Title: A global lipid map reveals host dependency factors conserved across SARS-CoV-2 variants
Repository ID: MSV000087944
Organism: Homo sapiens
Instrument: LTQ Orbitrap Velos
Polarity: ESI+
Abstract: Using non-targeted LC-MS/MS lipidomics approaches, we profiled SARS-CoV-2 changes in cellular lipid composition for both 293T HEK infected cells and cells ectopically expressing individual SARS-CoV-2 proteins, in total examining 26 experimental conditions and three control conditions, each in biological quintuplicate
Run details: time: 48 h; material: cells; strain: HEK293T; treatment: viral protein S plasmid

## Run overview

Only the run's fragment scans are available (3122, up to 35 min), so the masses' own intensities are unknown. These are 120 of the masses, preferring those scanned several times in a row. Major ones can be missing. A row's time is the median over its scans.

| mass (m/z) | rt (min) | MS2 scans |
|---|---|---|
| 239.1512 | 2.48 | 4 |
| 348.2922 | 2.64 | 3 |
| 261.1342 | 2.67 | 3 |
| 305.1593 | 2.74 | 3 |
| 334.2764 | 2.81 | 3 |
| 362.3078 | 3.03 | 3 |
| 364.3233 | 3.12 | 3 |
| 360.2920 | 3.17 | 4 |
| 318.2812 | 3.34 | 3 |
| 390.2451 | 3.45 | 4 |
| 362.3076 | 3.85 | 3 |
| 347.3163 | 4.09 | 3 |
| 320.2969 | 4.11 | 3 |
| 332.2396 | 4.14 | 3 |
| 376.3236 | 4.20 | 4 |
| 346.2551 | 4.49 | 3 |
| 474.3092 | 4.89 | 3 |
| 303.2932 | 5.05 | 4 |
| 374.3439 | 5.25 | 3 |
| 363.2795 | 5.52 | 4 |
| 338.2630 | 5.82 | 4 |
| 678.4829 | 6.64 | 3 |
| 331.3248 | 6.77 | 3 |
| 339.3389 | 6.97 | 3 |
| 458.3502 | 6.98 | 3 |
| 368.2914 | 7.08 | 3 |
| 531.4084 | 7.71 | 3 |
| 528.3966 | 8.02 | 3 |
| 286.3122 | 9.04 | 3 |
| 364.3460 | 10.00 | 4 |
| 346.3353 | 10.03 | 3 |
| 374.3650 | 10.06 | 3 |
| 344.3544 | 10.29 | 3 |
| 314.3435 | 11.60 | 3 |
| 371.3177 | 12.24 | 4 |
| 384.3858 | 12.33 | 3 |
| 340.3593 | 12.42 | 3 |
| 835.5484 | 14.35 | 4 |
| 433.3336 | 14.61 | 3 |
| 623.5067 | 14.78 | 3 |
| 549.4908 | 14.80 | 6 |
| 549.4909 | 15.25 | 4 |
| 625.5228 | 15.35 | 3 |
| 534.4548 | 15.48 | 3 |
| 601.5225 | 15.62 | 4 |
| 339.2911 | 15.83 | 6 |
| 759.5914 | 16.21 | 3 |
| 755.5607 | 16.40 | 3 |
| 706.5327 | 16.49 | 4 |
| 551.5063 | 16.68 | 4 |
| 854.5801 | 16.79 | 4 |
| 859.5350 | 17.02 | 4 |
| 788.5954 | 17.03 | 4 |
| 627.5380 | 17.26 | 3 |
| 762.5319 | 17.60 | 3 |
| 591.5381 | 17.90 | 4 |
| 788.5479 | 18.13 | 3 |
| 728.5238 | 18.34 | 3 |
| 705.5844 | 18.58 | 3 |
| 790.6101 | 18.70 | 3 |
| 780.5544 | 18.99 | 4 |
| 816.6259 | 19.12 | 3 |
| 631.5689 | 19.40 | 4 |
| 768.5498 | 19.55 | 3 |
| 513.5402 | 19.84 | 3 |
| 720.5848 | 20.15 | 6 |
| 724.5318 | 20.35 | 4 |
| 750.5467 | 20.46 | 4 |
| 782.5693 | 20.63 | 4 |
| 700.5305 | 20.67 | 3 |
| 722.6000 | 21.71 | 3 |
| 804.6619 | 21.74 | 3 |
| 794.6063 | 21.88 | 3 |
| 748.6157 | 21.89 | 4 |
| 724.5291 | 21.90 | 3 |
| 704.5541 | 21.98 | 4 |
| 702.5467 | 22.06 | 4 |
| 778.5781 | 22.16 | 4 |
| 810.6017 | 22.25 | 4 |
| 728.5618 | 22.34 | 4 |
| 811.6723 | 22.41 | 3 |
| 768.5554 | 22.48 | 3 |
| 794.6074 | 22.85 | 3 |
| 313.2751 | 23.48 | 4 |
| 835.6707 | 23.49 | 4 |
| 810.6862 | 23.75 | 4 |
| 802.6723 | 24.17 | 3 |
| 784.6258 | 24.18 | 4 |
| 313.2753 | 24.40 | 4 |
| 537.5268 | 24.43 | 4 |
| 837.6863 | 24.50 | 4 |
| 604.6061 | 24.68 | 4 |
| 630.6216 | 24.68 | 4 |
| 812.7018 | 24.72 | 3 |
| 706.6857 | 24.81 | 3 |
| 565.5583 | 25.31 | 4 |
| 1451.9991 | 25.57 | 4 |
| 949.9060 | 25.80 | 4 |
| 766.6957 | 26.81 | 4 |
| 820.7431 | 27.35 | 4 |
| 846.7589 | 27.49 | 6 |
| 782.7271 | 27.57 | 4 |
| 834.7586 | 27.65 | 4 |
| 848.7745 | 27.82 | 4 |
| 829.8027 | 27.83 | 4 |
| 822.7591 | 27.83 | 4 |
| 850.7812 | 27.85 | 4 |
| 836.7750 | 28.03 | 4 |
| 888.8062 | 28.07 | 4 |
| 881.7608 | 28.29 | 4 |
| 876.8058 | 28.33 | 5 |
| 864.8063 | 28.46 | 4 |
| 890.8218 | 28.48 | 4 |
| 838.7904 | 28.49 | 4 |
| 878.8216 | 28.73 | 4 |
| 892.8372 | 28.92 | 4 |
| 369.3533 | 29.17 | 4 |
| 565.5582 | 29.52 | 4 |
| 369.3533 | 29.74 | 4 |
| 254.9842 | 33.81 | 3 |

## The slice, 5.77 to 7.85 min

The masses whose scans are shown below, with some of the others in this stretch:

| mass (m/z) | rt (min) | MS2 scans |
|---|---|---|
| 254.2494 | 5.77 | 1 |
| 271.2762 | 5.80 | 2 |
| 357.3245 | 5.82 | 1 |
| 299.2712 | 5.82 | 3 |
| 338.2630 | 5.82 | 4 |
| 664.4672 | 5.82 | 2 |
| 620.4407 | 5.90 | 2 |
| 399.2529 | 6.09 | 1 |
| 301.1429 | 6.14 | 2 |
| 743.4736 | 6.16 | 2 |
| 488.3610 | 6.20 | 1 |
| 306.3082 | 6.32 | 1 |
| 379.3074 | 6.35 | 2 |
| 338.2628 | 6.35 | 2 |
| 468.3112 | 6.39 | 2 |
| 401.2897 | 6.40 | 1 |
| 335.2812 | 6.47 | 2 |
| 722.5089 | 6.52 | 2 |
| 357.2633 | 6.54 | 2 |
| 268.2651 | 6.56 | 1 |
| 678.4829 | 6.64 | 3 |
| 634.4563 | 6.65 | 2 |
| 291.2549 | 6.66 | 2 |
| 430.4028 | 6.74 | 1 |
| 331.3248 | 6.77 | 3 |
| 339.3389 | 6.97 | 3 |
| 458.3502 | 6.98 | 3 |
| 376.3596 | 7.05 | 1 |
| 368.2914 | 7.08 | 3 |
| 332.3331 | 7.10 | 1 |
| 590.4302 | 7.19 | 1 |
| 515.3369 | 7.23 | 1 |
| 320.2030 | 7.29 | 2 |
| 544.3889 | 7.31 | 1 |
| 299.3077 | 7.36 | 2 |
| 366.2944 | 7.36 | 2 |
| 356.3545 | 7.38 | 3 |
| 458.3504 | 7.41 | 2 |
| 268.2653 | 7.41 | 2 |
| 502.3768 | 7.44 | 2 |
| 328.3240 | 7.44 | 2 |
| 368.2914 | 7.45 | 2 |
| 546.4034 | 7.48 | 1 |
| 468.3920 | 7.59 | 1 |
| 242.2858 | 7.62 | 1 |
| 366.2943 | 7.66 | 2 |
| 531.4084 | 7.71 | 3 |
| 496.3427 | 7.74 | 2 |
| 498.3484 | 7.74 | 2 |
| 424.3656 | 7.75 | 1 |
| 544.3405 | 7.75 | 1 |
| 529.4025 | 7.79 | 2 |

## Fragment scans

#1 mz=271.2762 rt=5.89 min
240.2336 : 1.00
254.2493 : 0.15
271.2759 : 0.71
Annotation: Likely formula C16H34N2O ([M+H]+, ion C16H35N2O+).
Candidates for C16H34N2O [M+H]+, with the chance of each:
  N-(3-aminopropyl)-N-methyldodecanamide, CCCCCCCCCCCC(=O)N(C)CCCN: 0.19
  N-[3-(methylamino)propyl]dodecanamide, CCCCCCCCCCCC(=O)NCCCNC: 0.07
  something else: 0.74
Peaks:
  240.2336 = C15H30NO+ (loss of CH5N)
  254.2493 = C16H32NO+ (loss of NH3)
  271.2759 = C16H35N2O+ (precursor)

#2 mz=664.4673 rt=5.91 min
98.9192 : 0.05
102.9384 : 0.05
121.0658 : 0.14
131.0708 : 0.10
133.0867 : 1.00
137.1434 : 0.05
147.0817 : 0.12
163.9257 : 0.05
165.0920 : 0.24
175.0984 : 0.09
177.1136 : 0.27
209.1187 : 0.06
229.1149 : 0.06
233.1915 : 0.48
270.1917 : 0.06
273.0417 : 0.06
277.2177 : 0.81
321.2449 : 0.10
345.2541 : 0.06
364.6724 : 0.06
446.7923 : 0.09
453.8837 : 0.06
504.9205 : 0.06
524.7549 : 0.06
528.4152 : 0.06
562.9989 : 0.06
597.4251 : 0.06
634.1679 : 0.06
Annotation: Likely formula C34H62O11 ([M+NH4]+, ion C34H66NO11+).
Candidates for C34H62O11 [M+NH4]+, with the chance of each:
  Oxtoxynol-10, CC(C)(C)CC(C)(C)c1ccc(OCCOCCOCCOCCOCCOCCOCCOCCOCCOCCO)cc1: 0.47
  CCCCCCCCc1ccc(OCCOCCOCCOCCOCCOCCOCCOCCOCCOCCO)cc1: 0.09
  CCCCCC(C)(C)c1ccc(OCCOCCOCCOCCOCCOCCOCCOCCOCCOCCO)cc1: 0.03
  something else: 0.41
Peaks:
  121.0658 = C8H9O+
  131.0708 = C6H11O3+
  133.0867 = C6H13O3+
  147.0817 = C10H11O+
  165.0920 = C10H13O2+
  175.0984 = C8H15O4+
  177.1136 = C8H17O4+
  209.1187 = C12H17O3+
  233.1915 = C16H25O+
  277.2177 = C18H29O2+
  321.2449 = C20H33O3+
  597.4251 = C30H61O11+ (loss of C4H5N)

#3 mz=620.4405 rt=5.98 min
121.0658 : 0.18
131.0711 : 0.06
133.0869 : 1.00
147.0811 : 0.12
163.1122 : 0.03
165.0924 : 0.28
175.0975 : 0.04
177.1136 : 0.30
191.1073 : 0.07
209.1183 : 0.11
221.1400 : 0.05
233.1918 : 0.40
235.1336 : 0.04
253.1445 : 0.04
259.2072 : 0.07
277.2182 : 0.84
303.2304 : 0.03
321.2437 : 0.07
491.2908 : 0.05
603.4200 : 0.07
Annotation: Likely formula C32H58O10 ([M+NH4]+, ion C32H62NO10+). Class: Benzene and substituted derivatives.
Candidates for C32H58O10 [M+NH4]+, with the chance of each:
  Igepal CA, CC(C)(C)CC(C)(C)c1ccc(OCCOCCOCCOCCOCCOCCOCCOCCOCCO)cc1: 0.44
  CCCCCCCCc1ccc(OCCOCCOCCOCCOCCOCCOCCOCCOCCO)cc1: 0.14
  something else: 0.42
Peaks:
  121.0658 = C8H9O+
  131.0711 = C6H11O3+
  133.0869 = C6H13O3+
  147.0811 = C10H11O+
  165.0924 = C10H13O2+
  175.0975 = C8H15O4+
  177.1136 = C8H17O4+
  191.1073 = C12H15O2+
  209.1183 = C12H17O3+
  221.1400 = C10H21O5+
  233.1918 = C16H25O+
  235.1336 = C14H19O3+
  253.1445 = C14H21O4+
  259.2072 = C18H27O+
  277.2182 = C18H29O2+
  321.2437 = C20H33O3+

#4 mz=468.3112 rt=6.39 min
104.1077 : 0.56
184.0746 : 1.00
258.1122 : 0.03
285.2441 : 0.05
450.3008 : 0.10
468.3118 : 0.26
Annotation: [M+H]+ of LPC 14:0, C22H46NO7P (rule-based lipid annotation). Branching and the place of the chain on the backbone are not determined.
Peaks:
  104.1077 = C5H14NO+
  184.0746 = C5H15NO4P+
  285.2441 = C17H33O3+
  450.3008 = C22H45NO6P+ (loss of H2O)
  468.3118 = C22H47NO7P+ (precursor)

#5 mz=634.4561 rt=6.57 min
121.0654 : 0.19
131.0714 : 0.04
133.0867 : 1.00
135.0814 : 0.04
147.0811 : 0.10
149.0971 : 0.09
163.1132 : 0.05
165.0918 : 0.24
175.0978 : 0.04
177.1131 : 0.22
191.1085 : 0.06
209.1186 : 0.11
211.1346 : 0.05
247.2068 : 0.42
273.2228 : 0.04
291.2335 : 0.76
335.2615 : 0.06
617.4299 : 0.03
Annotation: [M+NH4]+ of C33H60O10: Nonoxynol-9, CCCCCCCCCc1ccc(OCCOCCOCCOCCOCCOCCOCCOCCOCCO)cc1, or an isomer much like it. Class: Phenol ethers.
Candidates for C33H60O10 [M+NH4]+, with the chance of each:
  Nonoxynol-9, CCCCCCCCCc1ccc(OCCOCCOCCOCCOCCOCCOCCOCCOCCO)cc1: 0.38
  CCC(C)CC(C)(CC)c1ccc(OCCOCCOCCOCCOCCOCCOCCOCCOCCO)cc1: 0.06
  CCC(C)CCC(CC)c1ccc(OCCOCCOCCOCCOCCOCCOCCOCCOCCO)cc1: 0.05
  CCCCCCC(C)(C)c1ccc(OCCOCCOCCOCCOCCOCCOCCOCCOCCO)cc1: 0.04
  something else: 0.47
Peaks:
  121.0654 = C8H9O+
  131.0714 = C6H11O3+
  133.0867 = C6H13O3+
  147.0811 = C10H11O+
  149.0971 = C10H13O+
  163.1132 = C11H15O+
  165.0918 = C10H13O2+
  177.1131 = C8H17O4+
  191.1085 = C12H15O2+
  209.1186 = C12H17O3+
  211.1346 = C12H19O3+
  247.2068 = C17H27O+
  273.2228 = C19H29O+
  291.2335 = C19H31O2+

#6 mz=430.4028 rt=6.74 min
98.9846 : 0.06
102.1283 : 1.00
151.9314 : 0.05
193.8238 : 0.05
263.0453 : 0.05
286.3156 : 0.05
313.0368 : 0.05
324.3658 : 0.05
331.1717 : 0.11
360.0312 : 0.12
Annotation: By mass alone: 102.1283 C6H16N+. Tentative formulas, best first: C24H52N3O3+, score 0.09.

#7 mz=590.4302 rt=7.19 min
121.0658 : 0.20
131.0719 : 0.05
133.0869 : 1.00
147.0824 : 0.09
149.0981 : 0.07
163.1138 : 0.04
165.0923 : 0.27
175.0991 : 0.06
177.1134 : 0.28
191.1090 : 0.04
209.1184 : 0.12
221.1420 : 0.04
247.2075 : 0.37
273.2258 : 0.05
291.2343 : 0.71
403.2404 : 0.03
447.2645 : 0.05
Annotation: [M+NH4]+ of C31H56O9; a weak lead is CCCCCCCCCc1ccc(OCCOCCOCCOCCOCCOCCOCCOCCO)cc1 or something close to it.
Candidates for C31H56O9 [M+NH4]+, with the chance of each:
  CCCCCCCCCc1ccc(OCCOCCOCCOCCOCCOCCOCCOCCO)cc1: 0.32
  CCCCCCC(C)(C)c1ccc(OCCOCCOCCOCCOCCOCCOCCOCCO)cc1: 0.06
  CCC(C)CCC(CC)c1ccc(OCCOCCOCCOCCOCCOCCOCCOCCO)cc1: 0.04
  CCCCC(CCCC)c1ccc(OCCOCCOCCOCCOCCOCCOCCOCCO)cc1: 0.04
  CCCCCC(C)(CC)c1ccc(OCCOCCOCCOCCOCCOCCOCCOCCO)cc1: 0.03
  something else: 0.51
Peaks:
  121.0658 = C8H9O+
  131.0719 = C6H11O3+
  165.0923 = C10H13O2+
  209.1184 = C12H17O3+
  247.2075 = C17H27O+
  291.2343 = C19H31O2+

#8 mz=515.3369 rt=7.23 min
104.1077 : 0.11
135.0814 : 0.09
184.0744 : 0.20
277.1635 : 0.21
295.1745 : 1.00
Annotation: By mass alone: 135.0814 C9H11O+, 104.1077 C5H14NO+.

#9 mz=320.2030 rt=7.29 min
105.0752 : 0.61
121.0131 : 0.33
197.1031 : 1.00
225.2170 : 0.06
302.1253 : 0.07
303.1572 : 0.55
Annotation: Ion formula C22H26NO+; adduct and structure open. A better scan would help confirm this. Much of the strong signal is not assigned to this ion.

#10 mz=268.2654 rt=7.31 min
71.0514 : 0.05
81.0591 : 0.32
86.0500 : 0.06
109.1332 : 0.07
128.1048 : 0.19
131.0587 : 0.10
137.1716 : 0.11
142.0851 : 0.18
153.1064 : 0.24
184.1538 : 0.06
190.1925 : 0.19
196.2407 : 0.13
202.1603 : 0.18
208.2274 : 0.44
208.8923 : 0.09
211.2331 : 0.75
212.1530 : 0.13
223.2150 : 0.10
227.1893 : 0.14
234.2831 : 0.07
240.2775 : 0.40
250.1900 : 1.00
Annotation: Tentative composition C17H34NO+. A better scan would help confirm this. Much of the strong signal is not assigned to this ion.

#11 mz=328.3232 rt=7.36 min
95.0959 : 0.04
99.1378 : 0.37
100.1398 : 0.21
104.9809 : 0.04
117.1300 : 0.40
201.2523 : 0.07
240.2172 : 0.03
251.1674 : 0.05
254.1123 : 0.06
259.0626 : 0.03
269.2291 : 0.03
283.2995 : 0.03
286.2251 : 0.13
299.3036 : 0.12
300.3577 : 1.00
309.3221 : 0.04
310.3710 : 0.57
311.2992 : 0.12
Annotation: Tentative composition C20H42NO2+. Much of the strong signal is not assigned to this ion.

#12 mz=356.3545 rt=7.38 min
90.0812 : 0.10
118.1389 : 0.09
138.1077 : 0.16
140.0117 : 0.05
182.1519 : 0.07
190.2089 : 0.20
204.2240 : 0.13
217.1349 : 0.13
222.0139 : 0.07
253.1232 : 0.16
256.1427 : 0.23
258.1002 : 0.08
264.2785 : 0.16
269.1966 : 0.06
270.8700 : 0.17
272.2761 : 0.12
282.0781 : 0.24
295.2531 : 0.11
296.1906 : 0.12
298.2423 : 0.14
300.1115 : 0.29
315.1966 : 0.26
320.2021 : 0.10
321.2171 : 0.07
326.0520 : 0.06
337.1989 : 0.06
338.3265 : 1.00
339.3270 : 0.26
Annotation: Tentative composition C22H46NO2+. Much of the strong signal is not assigned to this ion.

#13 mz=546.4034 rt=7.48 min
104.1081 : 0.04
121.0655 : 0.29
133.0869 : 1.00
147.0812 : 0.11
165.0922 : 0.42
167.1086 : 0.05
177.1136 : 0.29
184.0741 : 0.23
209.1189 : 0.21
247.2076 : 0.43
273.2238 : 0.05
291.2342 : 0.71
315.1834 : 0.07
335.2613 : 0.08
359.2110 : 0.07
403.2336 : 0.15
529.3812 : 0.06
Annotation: [M+NH4]+ of C29H52O8; a weak lead is CCCCCCCCCc1ccc(OCCOCCOCCOCCOCCOCCOCCO)cc1 or something close to it.
Candidates for C29H52O8 [M+NH4]+, with the chance of each:
  CCCCCCCCCc1ccc(OCCOCCOCCOCCOCCOCCOCCO)cc1: 0.21
  CCCCCCC(C)(C)c1ccc(OCCOCCOCCOCCOCCOCCOCCO)cc1: 0.17
  something else: 0.62
Peaks:
  121.0655 = C8H9O+
  147.0812 = C10H11O+
  165.0922 = C10H13O2+
  167.1086 = C10H15O2+
  209.1189 = C12H17O3+
  247.2076 = C17H27O+
  273.2238 = C19H29O+
  291.2342 = C19H31O2+
  403.2336 = C20H35O8+

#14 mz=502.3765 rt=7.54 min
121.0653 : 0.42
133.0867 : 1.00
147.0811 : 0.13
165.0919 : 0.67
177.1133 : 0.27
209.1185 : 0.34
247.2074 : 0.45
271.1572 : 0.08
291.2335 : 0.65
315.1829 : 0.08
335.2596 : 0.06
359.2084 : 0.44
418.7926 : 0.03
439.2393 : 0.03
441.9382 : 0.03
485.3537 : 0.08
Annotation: [M+NH4]+ of C27H48O7; a weak lead is CCCCCCCCCc1ccc(OCCOCCOCCOCCOCCOCCO)cc1 or something close to it. Class: Benzene and substituted derivatives.
Candidates for C27H48O7 [M+NH4]+, with the chance of each:
  CCCCCCCCCc1ccc(OCCOCCOCCOCCOCCOCCO)cc1: 0.37
  CCCCCCC(C)(C)c1ccc(OCCOCCOCCOCCOCCOCCO)cc1: 0.29
  CCC(C)CCC(CC)c1ccc(OCCOCCOCCOCCOCCOCCO)cc1: 0.04
  something else: 0.30
Peaks:
  121.0653 = C8H9O+
  147.0811 = C10H11O+
  165.0919 = C10H13O2+
  209.1185 = C12H17O3+
  247.2074 = C17H27O+
  315.1829 = C16H27O6+
  359.2084 = C18H31O7+

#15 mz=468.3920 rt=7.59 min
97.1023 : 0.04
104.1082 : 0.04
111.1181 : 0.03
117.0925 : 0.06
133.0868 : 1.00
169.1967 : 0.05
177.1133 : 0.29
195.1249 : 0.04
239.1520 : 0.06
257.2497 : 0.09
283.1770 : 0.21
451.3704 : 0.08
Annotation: Likely formula C24H50O7 ([M+NH4]+, ion C24H54NO7+). Class: Organooxygen compounds.
Candidates for C24H50O7 [M+NH4]+, with the chance of each:
  Hexaethylene glycol monododecyl ether, CCCCCCCCCCCCOCCOCCOCCOCCOCCOCCO: 0.55
  something else: 0.45
Peaks:
  97.1023 = C7H13+
  117.0925 = C6H13O2+
  169.1967 = C12H25+
  257.2497 = C16H33O2+
  283.1770 = C12H27O7+

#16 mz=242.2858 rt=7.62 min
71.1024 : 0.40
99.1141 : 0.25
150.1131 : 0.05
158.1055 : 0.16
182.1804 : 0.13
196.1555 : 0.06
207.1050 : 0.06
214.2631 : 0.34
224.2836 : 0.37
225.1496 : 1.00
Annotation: Tentative composition C16H36N+. Much of the strong signal is not assigned to this ion.

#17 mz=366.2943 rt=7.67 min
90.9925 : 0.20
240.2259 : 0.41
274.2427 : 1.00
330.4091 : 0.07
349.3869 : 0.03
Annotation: Ion formula C23H41ClN+; adduct and structure open. A better scan would help confirm this.

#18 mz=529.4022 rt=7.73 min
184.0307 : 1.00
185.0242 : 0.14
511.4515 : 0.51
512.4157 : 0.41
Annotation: Tentative composition C32H53N2O4+. A better scan would help confirm this.

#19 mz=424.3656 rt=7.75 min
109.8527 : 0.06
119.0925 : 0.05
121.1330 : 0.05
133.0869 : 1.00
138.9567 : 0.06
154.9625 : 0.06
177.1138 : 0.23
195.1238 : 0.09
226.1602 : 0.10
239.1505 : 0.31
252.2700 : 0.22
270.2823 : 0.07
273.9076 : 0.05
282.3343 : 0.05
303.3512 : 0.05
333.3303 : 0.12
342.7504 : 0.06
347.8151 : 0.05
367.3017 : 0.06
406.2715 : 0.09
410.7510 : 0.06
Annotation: [M+NH4]+ of C22H46O6; probably Laureth-5, CCCCCCCCCCCCOCCOCCOCCOCCOCCO or a near isomer. Class: Organooxygen compounds. A better scan would help confirm this.
Peaks:
  195.1238 = C8H19O5+
  239.1505 = C10H23O6+

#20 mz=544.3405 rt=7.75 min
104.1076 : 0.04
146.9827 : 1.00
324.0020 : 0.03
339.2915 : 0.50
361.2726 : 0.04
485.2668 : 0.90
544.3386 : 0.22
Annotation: Likely formula C26H52NO7P ([M+Na]+, ion C26H52NNaO7P+). Class: Glycerophospholipids.
Peaks:
  104.1076 = C5H14NO+
  146.9827 = C2H5NaO4P+
  339.2915 = C21H39O3+
  485.2668 = C23H43NaO7P+ (loss of C3H9N)
  544.3386 = C26H52NNaO7P+ (precursor)

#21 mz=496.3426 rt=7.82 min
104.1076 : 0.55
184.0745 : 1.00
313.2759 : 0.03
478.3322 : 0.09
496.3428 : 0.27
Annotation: LPC 16:0, C24H50NO7P, [M+H]+; lysophosphatidylcholine by its class-specific fragments. Branching and the place of the chain on the backbone are not determined.
Peaks:
  104.1076 = C5H14NO+
  184.0745 = C5H15NO4P+
  478.3322 = C24H49NO6P+ (loss of H2O)
  496.3428 = C24H51NO7P+ (precursor)

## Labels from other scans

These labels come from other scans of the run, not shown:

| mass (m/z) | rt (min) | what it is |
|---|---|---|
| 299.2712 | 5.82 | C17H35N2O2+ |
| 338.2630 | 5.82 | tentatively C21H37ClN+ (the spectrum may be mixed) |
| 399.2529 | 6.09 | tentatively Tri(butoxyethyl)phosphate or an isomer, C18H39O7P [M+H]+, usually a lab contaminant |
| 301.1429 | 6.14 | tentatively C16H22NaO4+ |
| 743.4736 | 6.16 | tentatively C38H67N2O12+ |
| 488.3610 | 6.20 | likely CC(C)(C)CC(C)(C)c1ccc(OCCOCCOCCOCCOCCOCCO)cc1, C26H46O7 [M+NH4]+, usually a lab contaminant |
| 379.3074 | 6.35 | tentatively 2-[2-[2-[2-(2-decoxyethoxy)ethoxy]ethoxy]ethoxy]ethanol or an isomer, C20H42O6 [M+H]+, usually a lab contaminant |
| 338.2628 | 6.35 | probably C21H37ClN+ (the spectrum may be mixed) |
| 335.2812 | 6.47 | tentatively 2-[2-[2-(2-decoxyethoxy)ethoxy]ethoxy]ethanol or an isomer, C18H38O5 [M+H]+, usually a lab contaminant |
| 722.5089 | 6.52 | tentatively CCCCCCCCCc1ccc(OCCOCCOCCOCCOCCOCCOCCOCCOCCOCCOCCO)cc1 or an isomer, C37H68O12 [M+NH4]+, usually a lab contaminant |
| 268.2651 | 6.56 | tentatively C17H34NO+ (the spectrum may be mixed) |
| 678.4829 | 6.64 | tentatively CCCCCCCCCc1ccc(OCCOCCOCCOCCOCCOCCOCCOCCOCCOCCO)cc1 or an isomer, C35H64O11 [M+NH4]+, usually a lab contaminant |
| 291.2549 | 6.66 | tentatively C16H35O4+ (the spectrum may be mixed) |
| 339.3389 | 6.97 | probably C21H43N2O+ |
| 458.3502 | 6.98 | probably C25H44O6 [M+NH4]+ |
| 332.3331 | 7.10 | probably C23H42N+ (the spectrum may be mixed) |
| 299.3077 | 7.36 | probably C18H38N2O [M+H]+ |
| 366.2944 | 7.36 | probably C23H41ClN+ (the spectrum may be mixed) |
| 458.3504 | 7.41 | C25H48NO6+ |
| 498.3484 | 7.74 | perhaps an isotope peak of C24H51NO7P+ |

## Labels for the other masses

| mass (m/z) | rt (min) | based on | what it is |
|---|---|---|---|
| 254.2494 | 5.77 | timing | probably [M+H-NH3]+ of the molecule that gives 271.2762 (C16H34N2O) |
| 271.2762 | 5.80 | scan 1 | probably C16H34N2O [M+H]+ |
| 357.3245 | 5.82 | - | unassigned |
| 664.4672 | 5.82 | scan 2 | probably C34H62O11 [M+NH4]+ |
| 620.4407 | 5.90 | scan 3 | probably C32H58O10 [M+NH4]+ |
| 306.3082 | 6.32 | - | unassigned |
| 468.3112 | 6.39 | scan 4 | LPC 14:0, C22H46NO7P [M+H]+ |
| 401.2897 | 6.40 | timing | probably [M+Na]+ of the molecule that gives 379.3074 (C20H42O6), usually a lab contaminant |
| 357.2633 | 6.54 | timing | probably [M+Na]+ of the molecule that gives 335.2812 (C18H38O5), usually a lab contaminant |
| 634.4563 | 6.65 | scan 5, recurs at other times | Nonoxynol-9 or an isomer, C33H60O10 [M+NH4]+, usually a lab contaminant (perhaps background, or a peak's tail) |
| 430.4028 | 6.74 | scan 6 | unassigned |
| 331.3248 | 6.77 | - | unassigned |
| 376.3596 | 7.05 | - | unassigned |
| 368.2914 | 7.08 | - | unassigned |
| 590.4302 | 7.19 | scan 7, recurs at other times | tentatively CCCCCCCCCc1ccc(OCCOCCOCCOCCOCCOCCOCCOCCO)cc1 or an isomer, C31H56O9 [M+NH4]+, usually a lab contaminant (perhaps background, or a peak's tail) |
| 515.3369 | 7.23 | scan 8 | unassigned |
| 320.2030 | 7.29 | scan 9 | probably C22H26NO+ (the spectrum may be mixed) |
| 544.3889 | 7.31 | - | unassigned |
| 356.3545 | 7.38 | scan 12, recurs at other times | tentatively C22H46NO2+ (the spectrum may be mixed) (perhaps background, or a peak's tail) |
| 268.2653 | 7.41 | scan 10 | tentatively C17H34NO+ (the spectrum may be mixed) |
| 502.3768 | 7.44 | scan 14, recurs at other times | tentatively CCCCCCCCCc1ccc(OCCOCCOCCOCCOCCOCCO)cc1 or an isomer, C27H48O7 [M+NH4]+, usually a lab contaminant (perhaps background, or a peak's tail) |
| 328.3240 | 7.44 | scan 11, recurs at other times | tentatively C20H42NO2+ (the spectrum may be mixed) (perhaps background, or a peak's tail) |
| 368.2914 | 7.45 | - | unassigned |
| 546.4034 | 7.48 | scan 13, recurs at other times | tentatively CCCCCCCCCc1ccc(OCCOCCOCCOCCOCCOCCOCCO)cc1 or an isomer, C29H52O8 [M+NH4]+, usually a lab contaminant (perhaps background, or a peak's tail) |
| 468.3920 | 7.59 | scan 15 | probably C24H50O7 [M+NH4]+ |
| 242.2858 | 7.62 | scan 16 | tentatively C16H36N+ (the spectrum may be mixed) |
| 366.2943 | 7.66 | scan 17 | probably C23H41ClN+ |
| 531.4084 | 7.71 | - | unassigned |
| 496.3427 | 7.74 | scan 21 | LPC 16:0, C24H50NO7P [M+H]+ |
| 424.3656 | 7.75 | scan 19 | likely Laureth-5 or an isomer, C22H46O6 [M+NH4]+, usually a lab contaminant |
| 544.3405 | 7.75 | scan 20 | probably C26H52NO7P [M+Na]+ |
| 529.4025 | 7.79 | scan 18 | tentatively C32H53N2O4+ |

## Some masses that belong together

- At 5.80 min, 2 masses probably come from one molecule, C16H34N2O: 271.2762 [M+H]+ and 254.2494 [M+H-NH3]+.
- At 6.35 min, 2 masses probably come from one molecule, tentatively 2-[2-[2-[2-(2-decoxyethoxy)ethoxy]ethoxy]ethoxy]ethanol or an isomer (C20H42O6), usually a lab contaminant: 379.3074 [M+H]+ and 401.2897 [M+Na]+.
- At 6.47 min, 2 masses probably come from one molecule, tentatively 2-[2-[2-(2-decoxyethoxy)ethoxy]ethoxy]ethanol or an isomer (C18H38O5), usually a lab contaminant: 335.2812 [M+H]+ and 357.2633 [M+Na]+.